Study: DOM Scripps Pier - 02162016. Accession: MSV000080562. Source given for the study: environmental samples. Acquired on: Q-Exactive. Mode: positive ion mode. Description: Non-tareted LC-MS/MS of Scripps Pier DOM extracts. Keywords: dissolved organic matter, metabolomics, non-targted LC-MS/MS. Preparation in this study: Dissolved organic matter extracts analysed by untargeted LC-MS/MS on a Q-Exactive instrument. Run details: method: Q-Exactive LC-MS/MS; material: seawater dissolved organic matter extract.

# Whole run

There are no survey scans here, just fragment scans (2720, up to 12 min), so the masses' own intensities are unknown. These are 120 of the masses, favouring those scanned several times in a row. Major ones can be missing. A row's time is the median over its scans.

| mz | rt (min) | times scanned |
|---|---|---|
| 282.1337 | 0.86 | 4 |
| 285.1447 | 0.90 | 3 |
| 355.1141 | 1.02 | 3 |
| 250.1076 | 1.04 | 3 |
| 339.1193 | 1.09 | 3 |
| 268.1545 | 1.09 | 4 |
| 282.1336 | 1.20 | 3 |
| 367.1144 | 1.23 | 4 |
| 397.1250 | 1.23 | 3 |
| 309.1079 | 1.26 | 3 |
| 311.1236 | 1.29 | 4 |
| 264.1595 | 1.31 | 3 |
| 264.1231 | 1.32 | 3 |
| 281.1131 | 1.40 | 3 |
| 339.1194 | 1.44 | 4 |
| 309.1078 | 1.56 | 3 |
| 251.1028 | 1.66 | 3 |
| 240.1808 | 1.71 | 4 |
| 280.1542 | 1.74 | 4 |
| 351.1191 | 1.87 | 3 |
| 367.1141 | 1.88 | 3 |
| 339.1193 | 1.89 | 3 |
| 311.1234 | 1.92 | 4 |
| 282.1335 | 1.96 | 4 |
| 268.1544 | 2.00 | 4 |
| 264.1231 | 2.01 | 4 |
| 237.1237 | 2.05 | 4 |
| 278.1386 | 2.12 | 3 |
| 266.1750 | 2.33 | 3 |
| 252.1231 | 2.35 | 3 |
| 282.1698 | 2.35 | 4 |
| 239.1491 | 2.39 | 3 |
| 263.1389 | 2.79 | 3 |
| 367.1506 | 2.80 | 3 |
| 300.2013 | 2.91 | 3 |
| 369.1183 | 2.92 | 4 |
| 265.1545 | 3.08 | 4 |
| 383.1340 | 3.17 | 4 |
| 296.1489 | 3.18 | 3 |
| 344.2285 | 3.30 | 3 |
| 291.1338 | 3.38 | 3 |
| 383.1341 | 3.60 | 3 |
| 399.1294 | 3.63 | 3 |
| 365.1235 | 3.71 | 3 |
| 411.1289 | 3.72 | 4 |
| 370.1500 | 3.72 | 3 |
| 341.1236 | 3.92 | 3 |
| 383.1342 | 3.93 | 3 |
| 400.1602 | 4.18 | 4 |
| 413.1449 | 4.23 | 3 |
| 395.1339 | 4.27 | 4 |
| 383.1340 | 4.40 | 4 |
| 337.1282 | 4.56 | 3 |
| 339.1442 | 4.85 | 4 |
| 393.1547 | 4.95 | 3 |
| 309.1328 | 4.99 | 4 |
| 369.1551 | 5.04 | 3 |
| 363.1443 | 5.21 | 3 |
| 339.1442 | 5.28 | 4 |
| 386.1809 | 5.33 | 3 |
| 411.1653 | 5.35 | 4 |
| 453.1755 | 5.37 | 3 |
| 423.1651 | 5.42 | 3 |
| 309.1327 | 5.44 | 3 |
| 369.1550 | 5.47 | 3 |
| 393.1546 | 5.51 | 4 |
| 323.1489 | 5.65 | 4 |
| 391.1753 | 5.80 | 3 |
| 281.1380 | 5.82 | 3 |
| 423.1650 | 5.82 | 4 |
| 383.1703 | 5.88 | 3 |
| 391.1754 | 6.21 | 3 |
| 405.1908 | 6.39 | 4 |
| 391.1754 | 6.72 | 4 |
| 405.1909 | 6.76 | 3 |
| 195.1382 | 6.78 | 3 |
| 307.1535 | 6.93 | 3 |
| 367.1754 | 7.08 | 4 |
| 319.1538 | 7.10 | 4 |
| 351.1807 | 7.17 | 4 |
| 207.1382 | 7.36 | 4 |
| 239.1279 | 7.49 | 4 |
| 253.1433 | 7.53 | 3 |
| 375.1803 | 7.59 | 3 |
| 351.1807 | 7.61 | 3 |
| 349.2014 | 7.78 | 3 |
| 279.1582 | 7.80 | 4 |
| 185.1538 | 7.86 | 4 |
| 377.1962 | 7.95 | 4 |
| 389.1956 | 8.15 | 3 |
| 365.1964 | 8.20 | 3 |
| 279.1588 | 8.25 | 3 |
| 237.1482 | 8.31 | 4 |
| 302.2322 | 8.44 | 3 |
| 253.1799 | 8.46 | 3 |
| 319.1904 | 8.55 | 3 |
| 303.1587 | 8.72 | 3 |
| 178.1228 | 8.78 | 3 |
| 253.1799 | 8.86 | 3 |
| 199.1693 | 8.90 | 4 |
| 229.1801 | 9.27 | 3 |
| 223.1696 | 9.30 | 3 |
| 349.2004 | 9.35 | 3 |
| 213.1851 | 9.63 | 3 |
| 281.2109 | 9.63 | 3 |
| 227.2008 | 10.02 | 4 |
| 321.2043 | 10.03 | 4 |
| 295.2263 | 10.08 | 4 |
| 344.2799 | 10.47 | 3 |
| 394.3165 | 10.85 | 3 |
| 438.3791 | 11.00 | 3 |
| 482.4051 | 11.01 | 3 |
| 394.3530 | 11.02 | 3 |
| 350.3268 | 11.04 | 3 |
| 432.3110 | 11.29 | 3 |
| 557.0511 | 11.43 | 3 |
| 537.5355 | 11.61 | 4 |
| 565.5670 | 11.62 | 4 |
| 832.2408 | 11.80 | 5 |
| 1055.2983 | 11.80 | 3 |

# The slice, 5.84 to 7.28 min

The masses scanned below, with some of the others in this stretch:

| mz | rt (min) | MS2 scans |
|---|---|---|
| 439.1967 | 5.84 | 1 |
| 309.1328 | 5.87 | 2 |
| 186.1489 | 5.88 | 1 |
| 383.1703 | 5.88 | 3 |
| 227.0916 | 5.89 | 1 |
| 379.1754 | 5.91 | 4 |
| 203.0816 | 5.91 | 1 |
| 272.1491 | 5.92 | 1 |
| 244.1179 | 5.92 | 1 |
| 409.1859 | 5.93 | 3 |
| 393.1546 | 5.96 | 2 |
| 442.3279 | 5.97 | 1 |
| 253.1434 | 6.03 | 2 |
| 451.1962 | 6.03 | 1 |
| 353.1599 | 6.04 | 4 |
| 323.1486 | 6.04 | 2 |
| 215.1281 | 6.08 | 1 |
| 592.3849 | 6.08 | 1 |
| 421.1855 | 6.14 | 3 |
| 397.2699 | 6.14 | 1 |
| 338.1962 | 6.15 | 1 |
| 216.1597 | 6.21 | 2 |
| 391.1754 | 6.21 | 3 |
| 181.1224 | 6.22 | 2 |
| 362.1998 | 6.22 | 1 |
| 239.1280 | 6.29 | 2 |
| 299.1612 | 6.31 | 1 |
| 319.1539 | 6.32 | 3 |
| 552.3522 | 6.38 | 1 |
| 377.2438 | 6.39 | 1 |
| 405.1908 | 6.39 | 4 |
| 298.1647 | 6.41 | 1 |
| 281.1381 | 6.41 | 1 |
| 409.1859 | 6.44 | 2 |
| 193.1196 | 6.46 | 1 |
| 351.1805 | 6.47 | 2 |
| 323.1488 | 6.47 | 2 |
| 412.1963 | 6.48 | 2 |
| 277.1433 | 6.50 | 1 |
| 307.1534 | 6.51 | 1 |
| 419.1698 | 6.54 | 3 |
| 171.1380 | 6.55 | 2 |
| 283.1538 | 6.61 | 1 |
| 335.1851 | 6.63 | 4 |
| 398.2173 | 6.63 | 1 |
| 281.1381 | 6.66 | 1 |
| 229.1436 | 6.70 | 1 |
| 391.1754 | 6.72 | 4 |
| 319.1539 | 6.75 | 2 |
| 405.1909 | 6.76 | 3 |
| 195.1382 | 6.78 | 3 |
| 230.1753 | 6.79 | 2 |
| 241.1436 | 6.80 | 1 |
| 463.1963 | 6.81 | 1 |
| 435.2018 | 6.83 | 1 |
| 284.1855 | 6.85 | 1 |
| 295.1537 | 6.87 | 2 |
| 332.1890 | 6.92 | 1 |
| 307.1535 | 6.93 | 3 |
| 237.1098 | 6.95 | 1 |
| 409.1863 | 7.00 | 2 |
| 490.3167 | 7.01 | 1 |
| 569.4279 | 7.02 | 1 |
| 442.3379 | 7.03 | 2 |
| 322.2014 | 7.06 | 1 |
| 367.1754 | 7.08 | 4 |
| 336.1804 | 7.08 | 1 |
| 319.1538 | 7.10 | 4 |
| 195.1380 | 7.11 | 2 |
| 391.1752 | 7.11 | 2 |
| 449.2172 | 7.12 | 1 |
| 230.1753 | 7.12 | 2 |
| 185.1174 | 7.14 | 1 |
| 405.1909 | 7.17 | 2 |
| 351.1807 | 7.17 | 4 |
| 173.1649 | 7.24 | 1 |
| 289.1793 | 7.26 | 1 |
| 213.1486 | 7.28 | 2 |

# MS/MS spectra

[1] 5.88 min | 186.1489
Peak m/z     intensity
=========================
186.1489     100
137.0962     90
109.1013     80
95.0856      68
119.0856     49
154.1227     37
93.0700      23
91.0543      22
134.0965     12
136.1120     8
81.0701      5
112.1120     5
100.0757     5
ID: The ion is C10H20NO2+. Estimated probability 1.00.
Annotated peaks: 81.0701: C6H9+ | 91.0543: C7H7+ | 93.0700: C7H9+ | 95.0856: C7H11+ | 100.0757: C5H10NO+ | 109.1013: C8H13+ | 112.1120: C7H14N+ | 119.0856: C9H11+ | 134.0965: C9H12N+ | 136.1120: C9H14N+ | 137.0962: C9H13O+ | 154.1227: C9H16NO+ | 186.1489: C10H20NO2+ precursor

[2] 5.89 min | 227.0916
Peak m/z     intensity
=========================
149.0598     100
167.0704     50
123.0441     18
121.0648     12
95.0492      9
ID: C11H15O5+; most likely C11H14O5 as [M+H]+. No structure assigned. Estimated probability 1.00.
Annotated peaks: 95.0492: C6H7O+ | 121.0648: C8H9O+ | 123.0441: C7H7O2+ | 149.0598: C9H9O2+ | 167.0704: C9H11O3+

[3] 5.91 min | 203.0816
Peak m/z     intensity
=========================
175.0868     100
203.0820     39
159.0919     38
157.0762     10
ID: C11H11N2O2+; most likely C11H10N2O2 as [M+H]+. No structure assigned. Estimated probability 0.97.
Possible structures for C11H10N2O2 [M+H]+ (probability): 6,7-dimethylquinoxaline-2-carboxylic acid, Cc1cc2ncc(C(=O)O)nc2cc1C (29%) | not listed (71%)
Annotated peaks: 157.0762: C10H9N2+ | 159.0919: C10H11N2+ | 175.0868: C10H11N2O+ | 203.0820: C11H11N2O2+ precursor

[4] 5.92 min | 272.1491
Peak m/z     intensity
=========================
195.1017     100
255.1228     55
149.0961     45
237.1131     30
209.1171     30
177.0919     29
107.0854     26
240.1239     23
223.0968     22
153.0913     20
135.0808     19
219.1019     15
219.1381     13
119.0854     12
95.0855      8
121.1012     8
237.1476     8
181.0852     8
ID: The ion is C13H22NO5+. Estimated probability 1.00.
Annotated peaks: 95.0855: C7H11+ | 107.0854: C8H11+ | 119.0854: C9H11+ | 121.1012: C9H13+ | 135.0808: C9H11O+ | 149.0961: C10H13O+ | 153.0913: C9H13O2+ | 177.0919: C11H13O2+ | 181.0852: C10H13O3+ | 195.1017: C11H15O3+ | 209.1171: C12H17O3+ | 219.1019: C13H15O3+ | 223.0968: C12H15O4+ | 237.1131: C13H17O4+ | 240.1239: C12H18NO4+ | 255.1228: C13H19O5+

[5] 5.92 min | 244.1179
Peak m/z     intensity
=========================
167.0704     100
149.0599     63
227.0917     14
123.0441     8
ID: Comes out with scan 2, and together they fit one molecule, C11H14O5, as [M+H]+ there and [M+NH4]+ here. So this ion is probably C11H18NO5+.
Annotated peaks: 123.0441: C7H7O2+ | 149.0599: C9H9O2+ | 167.0704: C9H11O3+ | 227.0917: C11H15O5+

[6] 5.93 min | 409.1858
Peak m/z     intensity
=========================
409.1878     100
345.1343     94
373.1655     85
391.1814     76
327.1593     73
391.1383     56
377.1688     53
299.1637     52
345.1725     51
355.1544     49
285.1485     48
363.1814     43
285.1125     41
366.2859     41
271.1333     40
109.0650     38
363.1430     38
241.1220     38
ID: The ion is C21H29O8+. Estimated probability 0.98.
Annotated peaks: 109.0650: C7H9O+ | 241.1220: C16H17O2+ | 271.1333: C17H19O3+ | 285.1485: C18H21O3+ | 299.1637: C19H23O3+ | 327.1593: C20H23O4+ | 345.1343: C19H21O6+ | 355.1544: C21H23O5+ | 363.1430: C19H23O7+ | 363.1814: C20H27O6+ | 373.1655: C21H25O6+ | 409.1878: C21H29O8+ precursor

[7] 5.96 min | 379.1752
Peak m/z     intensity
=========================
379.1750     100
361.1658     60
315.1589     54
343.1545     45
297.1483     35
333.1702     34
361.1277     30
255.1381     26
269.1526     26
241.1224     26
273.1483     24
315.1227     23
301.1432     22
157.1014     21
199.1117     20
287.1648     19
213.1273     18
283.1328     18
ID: C20H27O7+; most likely C20H26O7 as [M+H]+. No structure assigned. Estimated probability 0.92.
Annotated peaks: 157.1014: C12H13+ | 199.1117: C14H15O+ | 213.1273: C15H17O+ | 241.1224: C16H17O2+ | 255.1381: C17H19O2+ | 273.1483: C17H21O3+ | 283.1328: C18H19O3+ | 287.1648: C18H23O3+ | 297.1483: C19H21O3+ | 301.1432: C18H21O4+ | 315.1227: C18H19O5+ | 315.1589: C19H23O4+ | 333.1702: C19H25O5+ | 343.1545: C20H23O5+ | 361.1658: C20H25O6+ | 379.1750: C20H27O7+ precursor

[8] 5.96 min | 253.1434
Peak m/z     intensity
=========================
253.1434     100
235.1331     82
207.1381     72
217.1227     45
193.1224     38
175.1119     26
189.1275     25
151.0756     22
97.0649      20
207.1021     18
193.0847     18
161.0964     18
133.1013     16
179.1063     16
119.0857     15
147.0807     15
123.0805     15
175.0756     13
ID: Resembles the [M+H-H2O]+ spectrum of artemisinin (CC1CCC2C(C)C(=O)OC3OC4(C)CCC1C32OO4, m/z 265.1434); the precursor differs by -C. Ion formula C14H21O4+. The scaffold is a hypothesis.
Annotated peaks: 97.0649: C6H9O+ | 119.0857: C9H11+ | 123.0805: C8H11O+ | 133.1013: C10H13+ | 147.0807: C10H11O+ | 151.0756: C9H11O2+ | 161.0964: C11H13O+ | 175.1119: C12H15O+ | 179.1063: C11H15O2+ | 189.1275: C13H17O+ | 193.1224: C12H17O2+ | 207.1021: C12H15O3+ | 207.1381: C13H19O2+ | 217.1227: C14H17O2+ | 235.1331: C14H19O3+ | 253.1434: C14H21O4+ precursor

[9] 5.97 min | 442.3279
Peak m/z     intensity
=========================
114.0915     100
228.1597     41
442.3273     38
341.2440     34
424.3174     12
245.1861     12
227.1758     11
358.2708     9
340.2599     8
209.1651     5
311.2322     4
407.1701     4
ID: C23H44N3O5+; most likely C23H43N3O5 as [M+H]+. No structure assigned. Estimated probability 0.97.
Annotated peaks: 114.0915: C6H12NO+ | 209.1651: C12H21N2O+ | 227.1758: C12H23N2O2+ | 228.1597: C12H22NO3+ | 245.1861: C12H25N2O3+ | 311.2322: C17H31N2O3+ | 340.2599: C18H34N3O3+ | 341.2440: C18H33N2O4+ | 358.2708: C18H36N3O4+ | 424.3174: C23H42N3O4+ | 442.3273: C23H44N3O5+ precursor

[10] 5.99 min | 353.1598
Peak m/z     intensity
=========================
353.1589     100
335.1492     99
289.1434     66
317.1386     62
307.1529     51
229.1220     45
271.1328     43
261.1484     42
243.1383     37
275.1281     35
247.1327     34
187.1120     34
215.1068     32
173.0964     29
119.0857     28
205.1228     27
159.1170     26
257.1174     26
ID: C18H25O7+; most likely C18H24O7 as [M+H]+. No structure assigned. Estimated probability 0.88.
Annotated peaks: 119.0857: C9H11+ | 159.1170: C12H15+ | 173.0964: C12H13O+ | 187.1120: C13H15O+ | 205.1228: C13H17O2+ | 215.1068: C14H15O2+ | 229.1220: C15H17O2+ | 243.1383: C16H19O2+ | 247.1327: C15H19O3+ | 257.1174: C16H17O3+ | 261.1484: C16H21O3+ | 271.1328: C17H19O3+ | 275.1281: C16H19O4+ | 289.1434: C17H21O4+ | 317.1386: C18H21O5+ | 335.1492: C18H23O6+ | 353.1589: C18H25O7+ precursor

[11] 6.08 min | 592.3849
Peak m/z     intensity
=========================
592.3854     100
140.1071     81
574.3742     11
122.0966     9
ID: The ion is C33H54NO8+. Estimated probability 0.91.
Annotated peaks: 122.0966: C8H12N+ | 140.1071: C8H14NO+ | 574.3742: C33H52NO7+ | 592.3854: C33H54NO8+ precursor

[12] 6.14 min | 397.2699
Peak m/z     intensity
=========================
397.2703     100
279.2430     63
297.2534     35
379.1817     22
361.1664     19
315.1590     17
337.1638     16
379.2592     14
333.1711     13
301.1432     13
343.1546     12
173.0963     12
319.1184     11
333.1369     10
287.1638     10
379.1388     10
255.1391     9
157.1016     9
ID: Ion formula probably C21H37N2O5+. Estimated probability 0.54.
Annotated peaks: 157.1016: C12H13+ | 173.0963: C12H13O+ | 279.2430: C17H31N2O+ | 287.1638: C18H23O3+ | 297.2534: C17H33N2O2+ | 379.2592: C21H35N2O4+ | 397.2703: C21H37N2O5+ precursor

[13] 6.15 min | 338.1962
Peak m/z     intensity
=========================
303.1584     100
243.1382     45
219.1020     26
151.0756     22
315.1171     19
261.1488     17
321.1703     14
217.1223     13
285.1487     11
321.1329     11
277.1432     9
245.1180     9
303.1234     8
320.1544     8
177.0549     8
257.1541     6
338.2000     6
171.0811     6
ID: The ion is C18H28NO5+. Estimated probability 1.00.
Annotated peaks: 151.0756: C9H11O2+ | 171.0811: C12H11O+ | 177.0549: C10H9O3+ | 217.1223: C14H17O2+ | 219.1020: C13H15O3+ | 243.1382: C16H19O2+ | 245.1180: C15H17O3+ | 257.1541: C17H21O2+ | 261.1488: C16H21O3+ | 277.1432: C16H21O4+ | 285.1487: C18H21O3+ | 303.1584: C18H23O4+ | 321.1703: C18H25O5+ | 338.2000: C18H28NO5+ precursor

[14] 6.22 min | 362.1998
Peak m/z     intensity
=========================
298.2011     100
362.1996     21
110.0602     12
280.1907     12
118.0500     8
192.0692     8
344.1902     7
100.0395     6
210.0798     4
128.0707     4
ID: Ion formula probably C17H32NO5S+. Another ion of the same compound would help confirm this. Estimated probability 0.80.
Annotated peaks: 100.0395: C4H6NO2+ | 110.0602: C6H8NO+ | 118.0500: C4H8NO3+ | 128.0707: C6H10NO2+ | 192.0692: C7H14NO3S+ | 210.0798: C7H16NO4S+ | 280.1907: C16H26NO3+ | 298.2011: C16H28NO4+ | 344.1902: C17H30NO4S+ | 362.1996: C17H32NO5S+ precursor

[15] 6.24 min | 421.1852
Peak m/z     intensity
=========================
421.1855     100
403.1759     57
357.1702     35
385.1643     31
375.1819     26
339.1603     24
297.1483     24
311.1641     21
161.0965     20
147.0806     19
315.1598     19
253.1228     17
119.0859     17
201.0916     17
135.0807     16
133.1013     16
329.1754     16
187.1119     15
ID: C22H29O8+; most likely C22H28O8 as [M+H]+. No structure assigned. Estimated probability 0.83.
Annotated peaks: 119.0859: C9H11+ | 133.1013: C10H13+ | 135.0807: C9H11O+ | 147.0806: C10H11O+ | 161.0965: C11H13O+ | 187.1119: C13H15O+ | 201.0916: C13H13O2+ | 253.1228: C17H17O2+ | 297.1483: C19H21O3+ | 311.1641: C20H23O3+ | 315.1598: C19H23O4+ | 329.1754: C20H25O4+ | 339.1603: C21H23O4+ | 357.1702: C21H25O5+ | 375.1819: C21H27O6+ | 385.1643: C22H25O6+ | 403.1759: C22H27O7+ | 421.1855: C22H29O8+ precursor

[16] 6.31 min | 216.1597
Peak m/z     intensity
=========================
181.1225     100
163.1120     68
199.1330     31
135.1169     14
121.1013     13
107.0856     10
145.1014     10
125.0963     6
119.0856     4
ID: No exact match. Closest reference: a known compound, CC(C)(O)C1CC=C(CCO)C(O)C1 ([M+NH4]+ 218.1751), shifted by -2.0157 (-H2). That gives C11H18O3 ([M+NH4]+). The link is tentative.
Annotated peaks: 107.0856: C8H11+ | 119.0856: C9H11+ | 121.1013: C9H13+ | 125.0963: C8H13O+ | 145.1014: C11H13+ | 163.1120: C11H15O+ | 181.1225: C11H17O2+

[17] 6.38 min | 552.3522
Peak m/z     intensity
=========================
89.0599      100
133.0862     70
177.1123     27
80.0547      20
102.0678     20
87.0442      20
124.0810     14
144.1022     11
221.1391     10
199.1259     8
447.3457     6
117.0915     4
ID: Small ions: 144.1022 C7H14NO2+, 133.0862 C6H13O3+, 89.0599 C4H9O2+, 87.0442 C4H7O2+. Candidate ion formulas, none certain: C30H50NO8+ 0.21. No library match.

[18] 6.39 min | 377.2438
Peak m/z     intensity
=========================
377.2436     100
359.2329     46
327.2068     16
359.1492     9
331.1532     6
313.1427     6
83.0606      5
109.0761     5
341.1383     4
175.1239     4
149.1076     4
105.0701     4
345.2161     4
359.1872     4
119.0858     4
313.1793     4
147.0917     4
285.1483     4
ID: C21H33N2O4+; most likely C21H32N2O4 as [M+H]+. No structure assigned. Estimated probability 0.87.
Annotated peaks: 83.0606: C4H7N2+ | 105.0701: C8H9+ | 109.0761: C6H9N2+ | 119.0858: C9H11+ | 147.0917: C9H11N2+ | 149.1076: C9H13N2+ | 175.1239: C11H15N2+ | 285.1483: C18H21O3+ | 313.1793: C20H25O3+ | 327.2068: C20H27N2O2+ | 359.2329: C21H31N2O3+ | 377.2436: C21H33N2O4+ precursor

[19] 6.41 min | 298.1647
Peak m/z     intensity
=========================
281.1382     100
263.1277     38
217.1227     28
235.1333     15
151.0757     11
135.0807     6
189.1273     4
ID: C15H24NO5+; most likely C15H20O5 as [M+NH4]+. No structure assigned. Estimated probability 1.00.
Annotated peaks: 135.0807: C9H11O+ | 151.0757: C9H11O2+ | 189.1273: C13H17O+ | 217.1227: C14H17O2+ | 235.1333: C14H19O3+ | 263.1277: C15H19O4+ | 281.1382: C15H21O5+

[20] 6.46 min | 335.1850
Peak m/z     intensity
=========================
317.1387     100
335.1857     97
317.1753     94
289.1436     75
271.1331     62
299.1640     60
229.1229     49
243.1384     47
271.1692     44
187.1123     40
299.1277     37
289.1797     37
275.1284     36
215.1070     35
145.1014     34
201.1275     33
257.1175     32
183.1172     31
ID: The ion is C19H27O5+. Estimated probability 1.00.
Annotated peaks: 145.1014: C11H13+ | 183.1172: C14H15+ | 187.1123: C13H15O+ | 201.1275: C14H17O+ | 215.1070: C14H15O2+ | 229.1229: C15H17O2+ | 243.1384: C16H19O2+ | 257.1175: C16H17O3+ | 271.1331: C17H19O3+ | 271.1692: C18H23O2+ | 275.1284: C16H19O4+ | 289.1436: C17H21O4+ | 289.1797: C18H25O3+ | 299.1640: C19H23O3+ | 317.1753: C19H25O4+ | 335.1857: C19H27O5+ precursor

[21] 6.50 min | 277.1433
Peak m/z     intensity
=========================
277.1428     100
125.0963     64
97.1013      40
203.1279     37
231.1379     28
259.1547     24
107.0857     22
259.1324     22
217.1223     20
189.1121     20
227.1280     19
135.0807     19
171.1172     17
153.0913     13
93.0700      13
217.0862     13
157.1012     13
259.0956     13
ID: Ion formula probably C16H21O4+. Estimated probability 0.82.
Annotated peaks: 93.0700: C7H9+ | 97.1013: C7H13+ | 107.0857: C8H11+ | 125.0963: C8H13O+ | 135.0807: C9H11O+ | 153.0913: C9H13O2+ | 157.1012: C12H13+ | 171.1172: C13H15+ | 189.1121: C9H17O4+ | 217.0862: C13H13O3+ | 217.1223: C14H17O2+ | 227.1280: C12H19O4+ | 231.1379: C15H19O2+ | 259.1324: C16H19O3+ | 277.1428: C16H21O4+ precursor

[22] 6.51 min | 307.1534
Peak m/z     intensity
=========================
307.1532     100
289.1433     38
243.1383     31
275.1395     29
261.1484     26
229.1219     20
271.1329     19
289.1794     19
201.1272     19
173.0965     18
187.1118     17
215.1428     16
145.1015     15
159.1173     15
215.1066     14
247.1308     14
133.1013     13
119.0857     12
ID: The ion is C17H23O5+. Estimated probability 1.00.
Annotated peaks: 119.0857: C9H11+ | 133.1013: C10H13+ | 145.1015: C11H13+ | 159.1173: C12H15+ | 173.0965: C12H13O+ | 187.1118: C13H15O+ | 201.1272: C14H17O+ | 215.1066: C14H15O2+ | 215.1428: C15H19O+ | 229.1219: C15H17O2+ | 243.1383: C16H19O2+ | 261.1484: C16H21O3+ | 271.1329: C17H19O3+ | 289.1433: C17H21O4+ | 307.1532: C17H23O5+ precursor

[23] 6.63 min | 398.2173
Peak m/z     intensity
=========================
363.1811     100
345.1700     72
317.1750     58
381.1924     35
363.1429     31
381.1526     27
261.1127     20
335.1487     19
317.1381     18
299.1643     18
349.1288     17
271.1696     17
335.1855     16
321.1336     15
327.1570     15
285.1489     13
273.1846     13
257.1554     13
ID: C20H32NO7+; most likely C20H28O7 as [M+NH4]+. No structure assigned. Estimated probability 0.97.
Annotated peaks: 271.1696: C18H23O2+ | 273.1846: C18H25O2+ | 285.1489: C18H21O3+ | 299.1643: C19H23O3+ | 317.1381: C18H21O5+ | 317.1750: C19H25O4+ | 321.1336: C17H21O6+ | 335.1487: C18H23O6+ | 335.1855: C19H27O5+ | 345.1700: C20H25O5+ | 363.1811: C20H27O6+ | 381.1924: C20H29O7+

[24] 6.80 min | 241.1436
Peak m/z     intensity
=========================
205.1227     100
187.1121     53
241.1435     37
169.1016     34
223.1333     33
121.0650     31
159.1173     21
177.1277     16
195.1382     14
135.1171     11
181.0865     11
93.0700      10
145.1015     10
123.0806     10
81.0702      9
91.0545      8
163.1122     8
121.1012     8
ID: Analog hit: 5,8-Dihydroxy-3,5,8-trimethyl-4a,5,6,7,7a,8,9,9a-octahydroazuleno[6,5-b]furan-2(4H)-one | CC1=C2CC3C(CCC3(C)O)C(C)(O)CC2OC1=O | [M+H]+ | delta -26.0157 | -C2H2. Likely C13H20O4, observed as [M+H]+. Treat the relationship as a lead only.
Annotated peaks: 81.0702: C6H9+ | 93.0700: C7H9+ | 121.0650: C8H9O+ | 121.1012: C9H13+ | 123.0806: C8H11O+ | 135.1171: C10H15+ | 145.1015: C11H13+ | 159.1173: C12H15+ | 163.1122: C11H15O+ | 169.1016: C13H13+ | 177.1277: C12H17O+ | 187.1121: C13H15O+ | 205.1227: C13H17O2+ | 223.1333: C13H19O3+ | 241.1435: C13H21O4+ precursor

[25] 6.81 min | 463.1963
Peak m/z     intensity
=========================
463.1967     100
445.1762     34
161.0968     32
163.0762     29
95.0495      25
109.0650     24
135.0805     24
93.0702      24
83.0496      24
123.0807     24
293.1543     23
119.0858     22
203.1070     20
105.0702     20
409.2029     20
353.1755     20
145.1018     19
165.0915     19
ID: Ion formula probably C24H31O9+. Estimated probability 0.65.
Annotated peaks: 83.0496: C5H7O+ | 93.0702: C7H9+ | 95.0495: C6H7O+ | 105.0702: C8H9+ | 109.0650: C7H9O+ | 119.0858: C9H11+ | 123.0807: C8H11O+ | 135.0805: C9H11O+ | 145.1018: C11H13+ | 161.0968: C11H13O+ | 163.0762: C10H11O2+ | 165.0915: C10H13O2+ | 203.1070: C13H15O2+ | 293.1543: C20H21O2+ | 353.1755: C22H25O4+ | 463.1967: C24H31O9+ precursor

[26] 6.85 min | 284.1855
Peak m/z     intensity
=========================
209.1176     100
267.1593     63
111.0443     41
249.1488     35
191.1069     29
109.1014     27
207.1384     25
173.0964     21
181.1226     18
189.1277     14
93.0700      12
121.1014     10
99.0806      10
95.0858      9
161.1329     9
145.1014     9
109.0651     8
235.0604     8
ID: C15H26NO4+; most likely C15H22O4 as [M+NH4]+. No structure assigned. Estimated probability 1.00.
Annotated peaks: 93.0700: C7H9+ | 95.0858: C7H11+ | 99.0806: C6H11O+ | 109.0651: C7H9O+ | 109.1014: C8H13+ | 111.0443: C6H7O2+ | 121.1014: C9H13+ | 145.1014: C11H13+ | 161.1329: C12H17+ | 173.0964: C12H13O+ | 181.1226: C11H17O2+ | 189.1277: C13H17O+ | 191.1069: C12H15O2+ | 207.1384: C13H19O2+ | 209.1176: C12H17O3+ | 249.1488: C15H21O3+ | 267.1593: C15H23O4+

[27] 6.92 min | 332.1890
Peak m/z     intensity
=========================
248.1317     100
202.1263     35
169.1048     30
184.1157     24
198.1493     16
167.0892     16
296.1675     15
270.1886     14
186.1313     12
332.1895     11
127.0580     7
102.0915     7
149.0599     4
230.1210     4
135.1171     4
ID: C16H30NO4S+; most likely C16H29NO4S as [M+H]+. No structure assigned. Estimated probability 0.91.
Annotated peaks: 102.0915: C5H12NO+ | 127.0580: C7H11S+ | 135.1171: C10H15+ | 149.0599: C9H9O2+ | 167.0892: C10H15S+ | 169.1048: C10H17S+ | 184.1157: C10H18NS+ | 186.1313: C10H20NS+ | 198.1493: C11H20NO2+ | 202.1263: C10H20NOS+ | 230.1210: C11H20NO2S+ | 248.1317: C11H22NO3S+ | 270.1886: C15H28NOS+ | 296.1675: C16H26NO2S+ | 332.1895: C16H30NO4S+ precursor

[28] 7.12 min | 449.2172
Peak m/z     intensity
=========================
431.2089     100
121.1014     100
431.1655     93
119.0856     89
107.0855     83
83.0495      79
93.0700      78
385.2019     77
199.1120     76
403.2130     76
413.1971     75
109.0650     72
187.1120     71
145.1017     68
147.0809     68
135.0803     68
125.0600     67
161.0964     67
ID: C24H33O8+; most likely C24H32O8 as [M+H]+. No structure assigned. Estimated probability 0.83.
Annotated peaks: 83.0495: C5H7O+ | 93.0700: C7H9+ | 107.0855: C8H11+ | 109.0650: C7H9O+ | 119.0856: C9H11+ | 121.1014: C9H13+ | 125.0600: C7H9O2+ | 135.0803: C9H11O+ | 145.1017: C11H13+ | 147.0809: C10H11O+ | 161.0964: C11H13O+ | 187.1120: C13H15O+ | 199.1120: C14H15O+ | 385.2019: C23H29O5+ | 403.2130: C23H31O6+ | 413.1971: C24H29O6+

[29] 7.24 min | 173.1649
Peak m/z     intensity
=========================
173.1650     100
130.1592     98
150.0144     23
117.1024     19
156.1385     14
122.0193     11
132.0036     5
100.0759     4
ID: Tentatively 1,1-dibutylurea, CCCCN(CCCC)C(N)=O (C9H20N2O, [M+H]+). Estimated probability 0.52.
Possible structures for C9H20N2O [M+H]+ (probability): 1,1-dibutylurea, CCCCN(CCCC)C(N)=O (52%) | not listed (48%)
Annotated peaks: 100.0759: C5H10NO+ | 117.1024: C5H13N2O+ | 130.1592: C8H20N+ | 156.1385: C9H18NO+ | 173.1650: C9H21N2O+ precursor

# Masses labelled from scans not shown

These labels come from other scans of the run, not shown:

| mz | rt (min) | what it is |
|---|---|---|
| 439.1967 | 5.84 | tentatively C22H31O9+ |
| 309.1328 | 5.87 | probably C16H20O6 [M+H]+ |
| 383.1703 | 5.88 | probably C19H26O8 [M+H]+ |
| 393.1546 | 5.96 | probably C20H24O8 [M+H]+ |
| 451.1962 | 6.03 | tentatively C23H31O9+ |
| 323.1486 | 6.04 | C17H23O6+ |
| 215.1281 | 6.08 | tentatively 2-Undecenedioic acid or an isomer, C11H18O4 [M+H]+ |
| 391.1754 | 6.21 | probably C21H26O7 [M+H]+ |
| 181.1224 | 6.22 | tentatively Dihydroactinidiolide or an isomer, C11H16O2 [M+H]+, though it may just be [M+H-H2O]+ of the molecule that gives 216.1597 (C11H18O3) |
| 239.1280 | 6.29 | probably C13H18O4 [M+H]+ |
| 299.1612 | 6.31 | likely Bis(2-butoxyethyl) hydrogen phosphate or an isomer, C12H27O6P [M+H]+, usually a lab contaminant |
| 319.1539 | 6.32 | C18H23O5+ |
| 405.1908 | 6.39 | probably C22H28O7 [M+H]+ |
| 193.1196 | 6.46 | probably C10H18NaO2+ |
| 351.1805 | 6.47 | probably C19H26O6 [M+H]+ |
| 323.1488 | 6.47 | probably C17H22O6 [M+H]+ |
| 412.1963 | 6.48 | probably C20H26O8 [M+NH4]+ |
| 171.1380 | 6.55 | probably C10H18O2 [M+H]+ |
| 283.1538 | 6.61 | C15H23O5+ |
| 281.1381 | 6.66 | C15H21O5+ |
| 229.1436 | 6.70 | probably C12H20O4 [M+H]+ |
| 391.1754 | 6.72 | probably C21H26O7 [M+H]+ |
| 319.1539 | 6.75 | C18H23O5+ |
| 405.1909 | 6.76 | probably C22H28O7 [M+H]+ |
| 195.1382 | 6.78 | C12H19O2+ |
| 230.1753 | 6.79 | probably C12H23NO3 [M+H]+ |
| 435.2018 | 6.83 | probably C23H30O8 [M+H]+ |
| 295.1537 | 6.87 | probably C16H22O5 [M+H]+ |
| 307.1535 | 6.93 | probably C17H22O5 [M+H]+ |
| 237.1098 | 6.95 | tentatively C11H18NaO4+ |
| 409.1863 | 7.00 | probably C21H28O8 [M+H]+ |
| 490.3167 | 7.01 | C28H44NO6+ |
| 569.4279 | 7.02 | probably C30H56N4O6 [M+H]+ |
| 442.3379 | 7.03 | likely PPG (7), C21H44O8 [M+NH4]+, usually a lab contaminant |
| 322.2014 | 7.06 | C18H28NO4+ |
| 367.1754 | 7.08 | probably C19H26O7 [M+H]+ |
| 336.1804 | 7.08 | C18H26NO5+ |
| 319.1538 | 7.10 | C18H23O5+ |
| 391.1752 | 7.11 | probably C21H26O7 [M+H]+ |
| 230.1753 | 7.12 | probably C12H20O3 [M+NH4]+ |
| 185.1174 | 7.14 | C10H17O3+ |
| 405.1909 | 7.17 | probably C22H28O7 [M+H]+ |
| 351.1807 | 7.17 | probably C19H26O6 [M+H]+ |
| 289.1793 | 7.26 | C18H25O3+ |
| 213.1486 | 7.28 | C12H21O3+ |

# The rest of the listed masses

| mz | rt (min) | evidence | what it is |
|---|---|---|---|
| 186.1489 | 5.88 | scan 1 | C10H20NO2+ |
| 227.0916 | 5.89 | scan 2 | probably C11H14O5 [M+H]+ |
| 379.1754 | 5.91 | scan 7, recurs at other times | probably C20H26O7 [M+H]+ (perhaps background, or a peak's tail) |
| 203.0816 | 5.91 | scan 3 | probably C11H10N2O2 [M+H]+ |
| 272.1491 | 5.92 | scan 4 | C13H22NO5+ |
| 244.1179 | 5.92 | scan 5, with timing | probably [M+NH4]+ of the molecule that gives 227.0916 (C11H14O5) |
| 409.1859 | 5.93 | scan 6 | C21H29O8+ |
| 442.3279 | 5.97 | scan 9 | probably C23H43N3O5 [M+H]+ |
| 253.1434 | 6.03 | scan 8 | C14H21O4+ |
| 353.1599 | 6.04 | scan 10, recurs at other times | probably C18H24O7 [M+H]+ (perhaps background, or a peak's tail) |
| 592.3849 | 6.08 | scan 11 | C33H54NO8+ |
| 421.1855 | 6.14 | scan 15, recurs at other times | probably C22H28O8 [M+H]+ (perhaps background, or a peak's tail) |
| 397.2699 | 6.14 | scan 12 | tentatively C21H37N2O5+ |
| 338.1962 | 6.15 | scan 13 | C18H28NO5+ |
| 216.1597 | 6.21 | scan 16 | probably C11H18O3 [M+NH4]+ |
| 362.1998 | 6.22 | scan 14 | tentatively C17H32NO5S+ |
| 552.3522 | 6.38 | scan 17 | not assigned |
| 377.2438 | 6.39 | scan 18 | probably C21H32N2O4 [M+H]+ |
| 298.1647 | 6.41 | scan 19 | probably C15H20O5 [M+NH4]+ |
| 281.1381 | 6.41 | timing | probably [M+H]+ of the molecule that gives 298.1647 (C15H20O5) |
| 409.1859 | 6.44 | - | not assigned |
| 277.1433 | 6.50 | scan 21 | tentatively C16H21O4+ |
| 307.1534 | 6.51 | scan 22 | C17H23O5+ |
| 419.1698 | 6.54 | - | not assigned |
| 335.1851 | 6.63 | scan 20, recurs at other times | C19H27O5+ (perhaps background, or a peak's tail) |
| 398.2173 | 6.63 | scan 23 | probably C20H28O7 [M+NH4]+ |
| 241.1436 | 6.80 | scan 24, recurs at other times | probably C13H20O4 [M+H]+ (perhaps background, or a peak's tail) |
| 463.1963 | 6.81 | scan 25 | tentatively C24H31O9+ |
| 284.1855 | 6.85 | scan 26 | probably C15H22O4 [M+NH4]+ |
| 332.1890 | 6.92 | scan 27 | probably C16H29NO4S [M+H]+ |
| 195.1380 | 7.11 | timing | probably [M+H-H2O]+ of the molecule that gives 230.1753 (C12H20O3) |
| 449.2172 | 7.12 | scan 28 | probably C24H32O8 [M+H]+ |
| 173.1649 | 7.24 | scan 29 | tentatively 1,1-dibutylurea, C9H20N2O [M+H]+ |

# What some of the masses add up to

- At 5.89 min, 2 masses probably come from one molecule, C11H14O5: 227.0916 [M+H]+ and 244.1179 [M+NH4]+.
- At 6.41 min, 2 masses probably come from one molecule, C15H20O5: 298.1647 [M+NH4]+ and 281.1381 [M+H]+.
- At 7.12 min, 2 masses probably come from one molecule, C12H20O3: 230.1753 [M+NH4]+ and 195.1380 [M+H-H2O]+.